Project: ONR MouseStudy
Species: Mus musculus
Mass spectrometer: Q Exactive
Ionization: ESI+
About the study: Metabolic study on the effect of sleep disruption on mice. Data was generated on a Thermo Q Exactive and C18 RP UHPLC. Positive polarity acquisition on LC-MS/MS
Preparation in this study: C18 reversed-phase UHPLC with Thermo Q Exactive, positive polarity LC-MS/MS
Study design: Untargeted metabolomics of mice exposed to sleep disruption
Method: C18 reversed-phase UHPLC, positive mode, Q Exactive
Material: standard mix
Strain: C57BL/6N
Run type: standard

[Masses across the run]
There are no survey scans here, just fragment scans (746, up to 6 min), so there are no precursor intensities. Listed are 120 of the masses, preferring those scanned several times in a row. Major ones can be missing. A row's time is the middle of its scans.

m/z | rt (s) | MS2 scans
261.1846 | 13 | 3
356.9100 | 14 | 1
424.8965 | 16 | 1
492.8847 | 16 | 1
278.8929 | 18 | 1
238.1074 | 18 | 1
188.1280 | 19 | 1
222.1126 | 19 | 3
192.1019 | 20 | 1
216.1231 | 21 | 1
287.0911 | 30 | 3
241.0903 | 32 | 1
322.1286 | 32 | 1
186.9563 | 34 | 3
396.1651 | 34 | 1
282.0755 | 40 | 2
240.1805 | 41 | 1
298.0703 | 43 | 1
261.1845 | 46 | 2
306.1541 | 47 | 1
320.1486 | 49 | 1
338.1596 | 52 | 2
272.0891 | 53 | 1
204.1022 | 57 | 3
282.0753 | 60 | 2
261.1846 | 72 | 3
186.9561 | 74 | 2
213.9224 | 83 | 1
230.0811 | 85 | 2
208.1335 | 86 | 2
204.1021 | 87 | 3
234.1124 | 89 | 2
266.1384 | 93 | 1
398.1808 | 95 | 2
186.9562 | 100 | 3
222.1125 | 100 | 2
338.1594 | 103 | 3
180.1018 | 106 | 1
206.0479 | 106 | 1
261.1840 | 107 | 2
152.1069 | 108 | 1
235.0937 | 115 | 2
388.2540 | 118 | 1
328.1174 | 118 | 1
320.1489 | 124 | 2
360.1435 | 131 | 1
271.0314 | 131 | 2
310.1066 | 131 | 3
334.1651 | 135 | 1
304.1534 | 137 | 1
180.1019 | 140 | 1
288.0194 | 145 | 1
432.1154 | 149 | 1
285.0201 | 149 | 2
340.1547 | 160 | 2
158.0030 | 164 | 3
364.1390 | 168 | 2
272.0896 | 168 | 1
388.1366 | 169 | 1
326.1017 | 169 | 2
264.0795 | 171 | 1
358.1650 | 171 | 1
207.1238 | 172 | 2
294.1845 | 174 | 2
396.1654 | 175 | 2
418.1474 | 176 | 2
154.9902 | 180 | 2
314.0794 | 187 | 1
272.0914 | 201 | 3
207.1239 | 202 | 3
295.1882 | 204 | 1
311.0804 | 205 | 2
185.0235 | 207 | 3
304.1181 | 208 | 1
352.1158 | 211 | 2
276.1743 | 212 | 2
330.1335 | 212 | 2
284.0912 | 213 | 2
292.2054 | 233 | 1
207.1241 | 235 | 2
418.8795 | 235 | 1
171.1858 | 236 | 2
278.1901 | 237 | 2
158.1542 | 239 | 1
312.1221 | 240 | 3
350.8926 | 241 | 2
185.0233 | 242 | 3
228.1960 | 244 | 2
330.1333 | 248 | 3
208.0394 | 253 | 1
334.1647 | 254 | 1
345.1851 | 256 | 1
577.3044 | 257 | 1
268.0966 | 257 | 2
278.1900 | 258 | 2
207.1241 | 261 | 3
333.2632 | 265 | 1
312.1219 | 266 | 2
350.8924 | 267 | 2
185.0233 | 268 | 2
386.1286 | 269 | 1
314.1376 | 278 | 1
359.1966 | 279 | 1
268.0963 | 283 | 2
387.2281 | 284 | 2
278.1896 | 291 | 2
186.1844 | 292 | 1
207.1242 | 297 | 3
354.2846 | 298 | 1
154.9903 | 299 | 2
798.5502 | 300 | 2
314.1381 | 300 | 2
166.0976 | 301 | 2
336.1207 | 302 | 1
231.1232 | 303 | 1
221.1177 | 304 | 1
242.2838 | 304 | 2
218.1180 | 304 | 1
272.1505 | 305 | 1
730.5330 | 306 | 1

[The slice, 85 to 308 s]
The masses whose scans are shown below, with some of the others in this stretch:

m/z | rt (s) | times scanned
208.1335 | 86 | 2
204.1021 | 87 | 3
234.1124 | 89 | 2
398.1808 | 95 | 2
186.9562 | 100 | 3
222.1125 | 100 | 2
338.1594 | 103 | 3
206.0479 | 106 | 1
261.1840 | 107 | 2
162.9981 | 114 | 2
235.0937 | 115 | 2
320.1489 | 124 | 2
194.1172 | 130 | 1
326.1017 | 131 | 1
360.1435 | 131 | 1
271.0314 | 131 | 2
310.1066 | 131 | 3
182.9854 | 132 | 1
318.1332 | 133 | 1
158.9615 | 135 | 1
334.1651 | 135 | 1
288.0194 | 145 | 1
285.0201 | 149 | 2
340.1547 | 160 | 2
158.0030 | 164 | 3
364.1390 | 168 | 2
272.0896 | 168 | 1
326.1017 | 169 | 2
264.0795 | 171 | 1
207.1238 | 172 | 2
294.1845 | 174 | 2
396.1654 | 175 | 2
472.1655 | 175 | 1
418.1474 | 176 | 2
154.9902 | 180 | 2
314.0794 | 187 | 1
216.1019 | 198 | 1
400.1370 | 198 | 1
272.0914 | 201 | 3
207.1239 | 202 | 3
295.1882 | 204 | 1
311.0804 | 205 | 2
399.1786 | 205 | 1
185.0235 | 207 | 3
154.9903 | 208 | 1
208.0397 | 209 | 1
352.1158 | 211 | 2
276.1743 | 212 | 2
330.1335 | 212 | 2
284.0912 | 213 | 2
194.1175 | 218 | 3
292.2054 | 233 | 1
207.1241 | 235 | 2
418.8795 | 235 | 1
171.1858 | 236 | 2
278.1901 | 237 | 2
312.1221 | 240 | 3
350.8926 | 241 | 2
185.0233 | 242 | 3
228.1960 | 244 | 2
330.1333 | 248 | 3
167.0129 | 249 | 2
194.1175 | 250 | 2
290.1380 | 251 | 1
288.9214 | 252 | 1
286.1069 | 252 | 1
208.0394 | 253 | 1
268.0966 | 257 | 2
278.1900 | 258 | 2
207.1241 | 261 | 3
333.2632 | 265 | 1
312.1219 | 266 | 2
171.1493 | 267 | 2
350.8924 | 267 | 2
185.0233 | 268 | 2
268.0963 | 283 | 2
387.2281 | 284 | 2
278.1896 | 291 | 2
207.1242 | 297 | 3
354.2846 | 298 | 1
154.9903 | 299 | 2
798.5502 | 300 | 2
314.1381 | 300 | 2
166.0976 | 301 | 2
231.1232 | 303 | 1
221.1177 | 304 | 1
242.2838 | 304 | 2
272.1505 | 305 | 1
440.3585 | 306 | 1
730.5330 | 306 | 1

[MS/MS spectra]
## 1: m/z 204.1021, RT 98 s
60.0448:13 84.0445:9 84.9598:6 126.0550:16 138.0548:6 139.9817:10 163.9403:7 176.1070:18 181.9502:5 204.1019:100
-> Precursor loses CO to 176.1070, C6H6 to 126.0550. Best ion formula, uncertain: C12H14NO2+. The call may need more than this one scan.

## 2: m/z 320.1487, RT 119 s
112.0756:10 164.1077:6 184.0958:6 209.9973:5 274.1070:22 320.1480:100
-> Precursor loses C2H6O to 274.1070. Likely formula C17H21NO5 ([M+H]+, ion C17H22NO5+).
Ranked candidates for C17H21NO5 [M+H]+:
  CCOC(=O)C1=C(C)NC(C)=C(C(=O)OCC)C1c1ccco1 0.30
  CCOC(=O)C1CCCN(C(=O)C2COc3ccccc3O2)C1 0.05
  none of these 0.65

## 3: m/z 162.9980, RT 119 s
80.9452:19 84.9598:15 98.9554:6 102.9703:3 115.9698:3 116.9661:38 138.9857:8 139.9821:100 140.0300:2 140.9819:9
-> Likely inorganic or metal-containing ion.

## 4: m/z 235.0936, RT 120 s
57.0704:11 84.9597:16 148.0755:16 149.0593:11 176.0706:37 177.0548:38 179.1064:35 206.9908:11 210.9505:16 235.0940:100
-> The ion is C11H16NaO4+. This ion alone may not settle the call.

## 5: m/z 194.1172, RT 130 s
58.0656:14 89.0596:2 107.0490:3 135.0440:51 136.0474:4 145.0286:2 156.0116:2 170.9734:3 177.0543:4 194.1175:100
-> Precursor loses C3H9N to 135.0440. Assigned ions: 135.0440 C8H7O2+, 107.0490 C7H7O+, 58.0656 C3H8N+. [M]+ of C11H16NO2; best candidate, uncertain: (4-carboxyphenyl)methyl-trimethylazanium, C[N+](C)(C)Cc1ccc(C(=O)O)cc1.
Ranked candidates for C11H16NO2 [M]+:
  (4-carboxyphenyl)methyl-trimethylazanium, C[N+](C)(C)Cc1ccc(C(=O)O)cc1 0.56
  (3-carboxyphenyl)methyl-trimethylazanium, C[N+](C)(C)Cc1cccc(C(=O)O)c1 0.06
  none of these 0.38

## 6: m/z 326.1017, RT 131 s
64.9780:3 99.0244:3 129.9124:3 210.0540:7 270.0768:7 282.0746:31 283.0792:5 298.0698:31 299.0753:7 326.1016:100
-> Precursor loses C2H4 to 298.0698. The ion is C18H16NO5+. A better scan would help confirm this.

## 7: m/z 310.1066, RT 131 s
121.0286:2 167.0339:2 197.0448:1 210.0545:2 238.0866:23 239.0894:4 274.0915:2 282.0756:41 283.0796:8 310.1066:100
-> Precursor loses C2H4 to 282.0756. Assigned product ions: 282.0756 C16H12NO4+, 238.0866 C15H12NO2+. Best ion formula, uncertain: C18H16NO4+.

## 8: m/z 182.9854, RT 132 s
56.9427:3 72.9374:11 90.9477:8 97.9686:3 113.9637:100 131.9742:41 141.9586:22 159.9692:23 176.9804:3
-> Likely inorganic or metal-containing ion.

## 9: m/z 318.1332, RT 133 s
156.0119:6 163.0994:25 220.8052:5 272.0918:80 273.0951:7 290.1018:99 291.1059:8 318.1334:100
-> Precursor loses C2H4 to 290.1018, C2H6O to 272.0918. Peaks explained: 290.1018 C15H16NO5+, 272.0918 C15H14NO4+. Likely formula C17H19NO5 ([M+H]+, ion C17H20NO5+).

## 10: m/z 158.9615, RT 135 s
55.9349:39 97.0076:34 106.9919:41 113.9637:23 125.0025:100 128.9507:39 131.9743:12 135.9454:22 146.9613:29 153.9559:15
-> Likely salt cluster ion.

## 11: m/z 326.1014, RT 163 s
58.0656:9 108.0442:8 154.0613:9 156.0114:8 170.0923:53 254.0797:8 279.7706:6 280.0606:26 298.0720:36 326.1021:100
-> Precursor loses C2H6O to 280.0606. Best ion formula, uncertain: C18H16NO5+. Possibly formed in the source.

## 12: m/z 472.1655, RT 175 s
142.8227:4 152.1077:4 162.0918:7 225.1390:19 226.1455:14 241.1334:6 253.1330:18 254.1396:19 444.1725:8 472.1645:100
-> Precursor loses CO to 444.1725. Low-mass fragments fit 152.1077 C9H14NO+. Formula: undetermined. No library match.

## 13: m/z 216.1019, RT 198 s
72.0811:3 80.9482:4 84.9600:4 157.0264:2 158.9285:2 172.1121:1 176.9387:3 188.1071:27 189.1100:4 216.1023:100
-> Precursor loses CO to 188.1071. Assigned product ions: 188.1071 C12H14NO+, 172.1121 C12H14N+. Likely formula C13H13NO2 ([M+H]+, ion C13H14NO2+).

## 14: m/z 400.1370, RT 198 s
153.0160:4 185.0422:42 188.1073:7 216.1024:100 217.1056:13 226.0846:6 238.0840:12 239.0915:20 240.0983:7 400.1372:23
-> Precursor loses C6H10O5 to 238.0840. Assigned ions: 239.0915 C12H15O5+, 238.0840 C13H13NNaO2+, 216.1024 C13H14NO2+, 185.0422 C6H10NaO5+. Likely formula C19H23NO7 ([M+Na]+, ion C19H23NNaO7+).

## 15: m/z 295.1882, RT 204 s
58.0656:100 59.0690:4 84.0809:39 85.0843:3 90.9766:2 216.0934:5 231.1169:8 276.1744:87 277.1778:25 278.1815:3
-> Low-mass fragments fit 84.0809 C5H10N+, 58.0656 C3H8N+. Possible markers: 84.0809 (lysine or pipecolate immonium). Formula: undetermined. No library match.

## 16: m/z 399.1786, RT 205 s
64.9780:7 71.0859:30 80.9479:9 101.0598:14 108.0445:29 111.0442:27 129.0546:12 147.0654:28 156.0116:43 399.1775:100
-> Best ion formula, uncertain: C21H28NaO6+. A better scan would help confirm this.

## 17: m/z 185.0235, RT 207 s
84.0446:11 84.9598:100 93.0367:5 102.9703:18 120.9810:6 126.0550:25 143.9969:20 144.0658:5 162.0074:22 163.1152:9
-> Likely calcium adduct ion: CaC5H9N2O3+.

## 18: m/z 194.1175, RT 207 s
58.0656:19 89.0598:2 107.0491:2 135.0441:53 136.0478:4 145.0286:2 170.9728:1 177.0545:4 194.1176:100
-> Precursor loses C3H9N to 135.0441. Peaks explained: 135.0441 C8H7O2+, 107.0491 C7H7O+, 58.0656 C3H8N+. [M]+ of C11H16NO2; best candidate, uncertain: (4-carboxyphenyl)methyl-trimethylazanium, C[N+](C)(C)Cc1ccc(C(=O)O)cc1.
Ranked candidates for C11H16NO2 [M]+:
  (4-carboxyphenyl)methyl-trimethylazanium, C[N+](C)(C)Cc1ccc(C(=O)O)cc1 0.56
  (3-carboxyphenyl)methyl-trimethylazanium, C[N+](C)(C)Cc1cccc(C(=O)O)c1 0.06
  none of these 0.38

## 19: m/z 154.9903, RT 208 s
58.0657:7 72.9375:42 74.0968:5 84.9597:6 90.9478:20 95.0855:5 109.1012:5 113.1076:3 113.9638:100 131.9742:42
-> Likely inorganic or metal-containing ion.

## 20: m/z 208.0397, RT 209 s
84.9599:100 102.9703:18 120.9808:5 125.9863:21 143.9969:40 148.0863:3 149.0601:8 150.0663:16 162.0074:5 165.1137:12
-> Likely inorganic or metal-containing ion.

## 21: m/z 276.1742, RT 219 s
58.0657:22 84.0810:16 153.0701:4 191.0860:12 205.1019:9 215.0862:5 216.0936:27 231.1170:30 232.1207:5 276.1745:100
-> Fragment formulas: 231.1170 C18H15+, 191.0860 C15H11+, 84.0810 C5H10N+, 58.0657 C3H8N+. Likely formula C20H21N ([M+H]+, ion C20H22N+).
Ranked candidates for C20H21N [M+H]+:
  cyclobenzaprine, CN(C)CCC=C1c2ccccc2C=Cc2ccccc21 0.47
  CN(C)CCC=C1C=c2ccccc2=Cc2ccccc21 0.06
  none of these 0.47

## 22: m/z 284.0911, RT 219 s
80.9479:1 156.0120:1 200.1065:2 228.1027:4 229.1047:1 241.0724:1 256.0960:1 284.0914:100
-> Assigned ions: 256.0960 C15H14NO3+, 228.1027 C14H14NO2+, 200.1065 C13H14NO+. Best ion formula, uncertain: C16H14NO4+.

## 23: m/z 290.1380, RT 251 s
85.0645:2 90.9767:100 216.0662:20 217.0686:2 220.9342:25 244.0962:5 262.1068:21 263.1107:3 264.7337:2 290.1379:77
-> Precursor loses C2H4 to 262.1068. Assigned ions: 262.1068 C14H16NO4+, 244.0962 C14H14NO3+, 216.0662 C12H10NO3+. Likely formula C16H19NO4 ([M+H]+, ion C16H20NO4+). Some main peaks are unassigned, so the spectrum may be mixed.

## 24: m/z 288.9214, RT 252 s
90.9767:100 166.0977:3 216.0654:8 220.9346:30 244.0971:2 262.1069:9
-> Likely inorganic or metal-containing ion.

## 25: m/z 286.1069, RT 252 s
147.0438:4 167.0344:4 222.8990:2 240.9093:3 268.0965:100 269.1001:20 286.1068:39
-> Fragment formulas: 268.0965 C16H14NO3+, 167.0344 C8H7O4+. The ion is C16H16NO4+. Class: Coumarins and derivatives.

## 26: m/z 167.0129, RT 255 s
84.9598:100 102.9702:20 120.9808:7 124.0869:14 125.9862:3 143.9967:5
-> Likely inorganic or metal-containing ion.

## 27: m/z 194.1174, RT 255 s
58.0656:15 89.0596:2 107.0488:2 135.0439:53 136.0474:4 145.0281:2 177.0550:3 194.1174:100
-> Precursor loses C3H9N to 135.0439. Peaks explained: 135.0439 C8H7O2+, 58.0656 C3H8N+. [M]+ of C11H16NO2; best candidate, uncertain: (4-carboxyphenyl)methyl-trimethylazanium, C[N+](C)(C)Cc1ccc(C(=O)O)cc1.
Ranked candidates for C11H16NO2 [M]+:
  (4-carboxyphenyl)methyl-trimethylazanium, C[N+](C)(C)Cc1ccc(C(=O)O)cc1 0.57
  (3-carboxyphenyl)methyl-trimethylazanium, C[N+](C)(C)Cc1cccc(C(=O)O)c1 0.06
  none of these 0.37

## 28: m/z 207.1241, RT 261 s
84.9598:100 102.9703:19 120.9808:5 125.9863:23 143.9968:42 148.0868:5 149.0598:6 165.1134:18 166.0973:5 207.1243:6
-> Precursor loses C2H2O to 165.1134. Best ion formula, uncertain: C10H15N4O+. The call may need more than this one scan. Some main peaks are unassigned, so the spectrum may be mixed.

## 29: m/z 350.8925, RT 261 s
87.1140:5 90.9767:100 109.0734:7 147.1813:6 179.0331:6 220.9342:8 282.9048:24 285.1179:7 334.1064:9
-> Likely inorganic or metal-containing ion.

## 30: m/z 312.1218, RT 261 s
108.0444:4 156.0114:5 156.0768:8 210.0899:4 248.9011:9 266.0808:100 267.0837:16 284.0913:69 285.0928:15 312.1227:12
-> Precursor loses C2H4 to 284.0913, C2H6O to 266.0808. Likely formula C18H17NO4 ([M+H]+, ion C18H18NO4+). A better scan would help confirm this.

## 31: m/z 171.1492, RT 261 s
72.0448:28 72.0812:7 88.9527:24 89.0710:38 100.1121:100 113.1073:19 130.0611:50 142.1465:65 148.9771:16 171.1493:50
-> Assigned ions: 113.1073 C6H13N2+, 100.1121 C6H14N+, 89.0710 C3H9N2O+, 72.0448 C3H6NO+. Likely formula C9H18N2O ([M+H]+, ion C9H19N2O+).
Ranked candidates for C9H18N2O [M+H]+:
  2-amino-N-cyclohexylpropanamide, CC(N)C(=O)NC1CCCCC1 0.25
  1-Cyclohexyl-3-ethylurea, CCNC(=O)NC1CCCCC1 0.12
  none of these 0.63

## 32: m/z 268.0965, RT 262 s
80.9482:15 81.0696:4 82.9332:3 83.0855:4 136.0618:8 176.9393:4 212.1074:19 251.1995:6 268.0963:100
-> Fragment formulas: 212.1074 C14H14NO+, 81.0696 C6H9+. Best ion formula, uncertain: C16H14NO3+.

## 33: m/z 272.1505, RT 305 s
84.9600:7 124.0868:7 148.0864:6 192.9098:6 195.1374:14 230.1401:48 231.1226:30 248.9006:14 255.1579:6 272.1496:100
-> The ion is C14H18N5O+. This ion alone may not settle the call.

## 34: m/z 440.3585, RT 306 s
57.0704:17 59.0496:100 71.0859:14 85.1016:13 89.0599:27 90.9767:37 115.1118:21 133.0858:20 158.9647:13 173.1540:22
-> Fragment formulas: 173.1540 C10H21O2+, 89.0599 C4H9O2+, 59.0496 C3H7O+. Likely formula C22H46O7 ([M+NH4]+, ion C22H50NO7+). Class: Organooxygen compounds.
Ranked candidates for C22H46O7 [M+NH4]+:
  CCCCOCC(C)OCC(C)OCC(C)OCC(C)OCC(C)OCC(C)O 0.34
  CCCCOC(C)COC(C)COC(C)COC(C)COC(C)COC(C)CO 0.07
  CCCCOCCCOCCCOCCCOCCCOCCCOCCCO (in silico) 0.03
  none of these 0.56

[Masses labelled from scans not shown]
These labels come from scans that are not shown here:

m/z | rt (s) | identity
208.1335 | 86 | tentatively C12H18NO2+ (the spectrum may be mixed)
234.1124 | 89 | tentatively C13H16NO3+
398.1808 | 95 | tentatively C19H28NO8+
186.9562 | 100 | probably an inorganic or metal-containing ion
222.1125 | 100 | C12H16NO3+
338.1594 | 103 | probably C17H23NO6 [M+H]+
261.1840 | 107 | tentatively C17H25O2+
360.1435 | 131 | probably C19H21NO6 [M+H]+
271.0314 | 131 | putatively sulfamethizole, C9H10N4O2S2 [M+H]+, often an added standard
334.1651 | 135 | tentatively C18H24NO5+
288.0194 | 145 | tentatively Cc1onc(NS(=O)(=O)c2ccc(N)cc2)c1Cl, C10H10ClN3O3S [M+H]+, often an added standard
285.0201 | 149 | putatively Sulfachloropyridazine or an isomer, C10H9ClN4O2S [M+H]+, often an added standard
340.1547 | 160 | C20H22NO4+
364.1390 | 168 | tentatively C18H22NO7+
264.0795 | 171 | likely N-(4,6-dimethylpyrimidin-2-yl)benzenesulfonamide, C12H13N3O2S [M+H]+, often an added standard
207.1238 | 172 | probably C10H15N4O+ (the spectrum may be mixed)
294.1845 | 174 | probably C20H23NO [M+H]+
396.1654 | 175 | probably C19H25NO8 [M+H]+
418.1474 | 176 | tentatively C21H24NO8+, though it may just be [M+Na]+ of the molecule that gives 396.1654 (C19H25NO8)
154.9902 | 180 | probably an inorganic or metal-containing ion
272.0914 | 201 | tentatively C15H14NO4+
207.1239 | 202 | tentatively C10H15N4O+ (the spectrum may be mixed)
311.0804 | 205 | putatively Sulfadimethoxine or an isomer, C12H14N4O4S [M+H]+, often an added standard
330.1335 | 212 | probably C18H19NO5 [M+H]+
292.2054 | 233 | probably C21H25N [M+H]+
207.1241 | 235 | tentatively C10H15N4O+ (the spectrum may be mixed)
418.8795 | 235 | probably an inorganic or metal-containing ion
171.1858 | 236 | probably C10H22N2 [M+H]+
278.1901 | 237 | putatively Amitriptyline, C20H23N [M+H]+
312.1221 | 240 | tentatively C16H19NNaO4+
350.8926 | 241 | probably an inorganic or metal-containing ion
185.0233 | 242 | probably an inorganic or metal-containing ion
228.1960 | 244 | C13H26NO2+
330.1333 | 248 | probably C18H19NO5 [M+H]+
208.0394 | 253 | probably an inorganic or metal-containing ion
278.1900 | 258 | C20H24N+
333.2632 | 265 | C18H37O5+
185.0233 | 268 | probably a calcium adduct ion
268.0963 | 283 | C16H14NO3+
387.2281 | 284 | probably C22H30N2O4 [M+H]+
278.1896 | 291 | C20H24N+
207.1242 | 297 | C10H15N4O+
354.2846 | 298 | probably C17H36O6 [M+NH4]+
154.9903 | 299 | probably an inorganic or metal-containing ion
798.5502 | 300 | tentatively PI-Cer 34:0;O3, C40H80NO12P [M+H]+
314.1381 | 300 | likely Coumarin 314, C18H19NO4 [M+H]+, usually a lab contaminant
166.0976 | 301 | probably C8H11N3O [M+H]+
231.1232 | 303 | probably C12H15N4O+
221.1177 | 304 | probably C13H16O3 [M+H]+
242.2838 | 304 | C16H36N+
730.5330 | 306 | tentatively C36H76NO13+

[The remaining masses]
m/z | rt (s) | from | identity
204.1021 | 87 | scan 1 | tentatively C12H14NO2+
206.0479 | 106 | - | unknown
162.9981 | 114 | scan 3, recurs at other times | probably an inorganic or metal-containing ion (perhaps background, or a peak's tail)
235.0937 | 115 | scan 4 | probably C11H16NaO4+
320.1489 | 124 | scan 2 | probably C17H21NO5 [M+H]+
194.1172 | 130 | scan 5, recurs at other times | tentatively (4-carboxyphenyl)methyl-trimethylazanium, C11H16NO2 [M]+, usually a lab contaminant (perhaps background, or a peak's tail)
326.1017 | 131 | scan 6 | probably C18H16NO5+
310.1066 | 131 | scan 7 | tentatively C18H16NO4+
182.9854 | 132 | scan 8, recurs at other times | probably an inorganic or metal-containing ion (perhaps background, or a peak's tail)
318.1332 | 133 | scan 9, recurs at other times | probably C17H19NO5 [M+H]+ (perhaps background, or a peak's tail)
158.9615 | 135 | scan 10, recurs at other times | probably a salt cluster ion (perhaps background, or a peak's tail)
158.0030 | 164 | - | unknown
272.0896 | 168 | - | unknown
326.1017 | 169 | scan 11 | tentatively C18H16NO5+
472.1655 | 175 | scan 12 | unknown
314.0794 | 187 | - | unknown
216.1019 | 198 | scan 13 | probably C13H13NO2 [M+H]+
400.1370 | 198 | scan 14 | probably C19H23NO7 [M+Na]+
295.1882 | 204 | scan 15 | unknown
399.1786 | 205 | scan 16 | tentatively C21H28NaO6+
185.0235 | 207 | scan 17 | probably a calcium adduct ion
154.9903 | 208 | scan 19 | probably an inorganic or metal-containing ion
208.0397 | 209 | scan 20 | probably an inorganic or metal-containing ion
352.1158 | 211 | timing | probably [M+Na]+ of the molecule that gives 330.1335 (C18H19NO5)
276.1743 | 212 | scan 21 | probably C20H21N [M+H]+
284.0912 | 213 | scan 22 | tentatively C16H14NO4+
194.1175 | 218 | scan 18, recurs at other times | tentatively (4-carboxyphenyl)methyl-trimethylazanium, C11H16NO2 [M]+, usually a lab contaminant (perhaps background, or a peak's tail)
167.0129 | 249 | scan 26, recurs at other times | probably an inorganic or metal-containing ion (perhaps background, or a peak's tail)
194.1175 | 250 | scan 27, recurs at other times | tentatively (4-carboxyphenyl)methyl-trimethylazanium, C11H16NO2 [M]+, usually a lab contaminant (perhaps background, or a peak's tail)
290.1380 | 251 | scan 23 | probably C16H19NO4 [M+H]+ (the spectrum may be mixed)
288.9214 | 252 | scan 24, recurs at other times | probably an inorganic or metal-containing ion (perhaps background, or a peak's tail)
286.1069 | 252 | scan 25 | C16H16NO4+
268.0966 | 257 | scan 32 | tentatively C16H14NO3+
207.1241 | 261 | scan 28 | tentatively C10H15N4O+ (the spectrum may be mixed)
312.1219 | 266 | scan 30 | probably C18H17NO4 [M+H]+
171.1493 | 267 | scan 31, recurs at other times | probably C9H18N2O [M+H]+ (perhaps background, or a peak's tail)
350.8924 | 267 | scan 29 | probably an inorganic or metal-containing ion
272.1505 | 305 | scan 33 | probably C14H18N5O+
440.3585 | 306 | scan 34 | probably C22H46O7 [M+NH4]+

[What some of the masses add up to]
- At 212 s, 2 masses probably come from one molecule, C18H19NO5: 330.1335 [M+H]+ and 352.1158 [M+Na]+.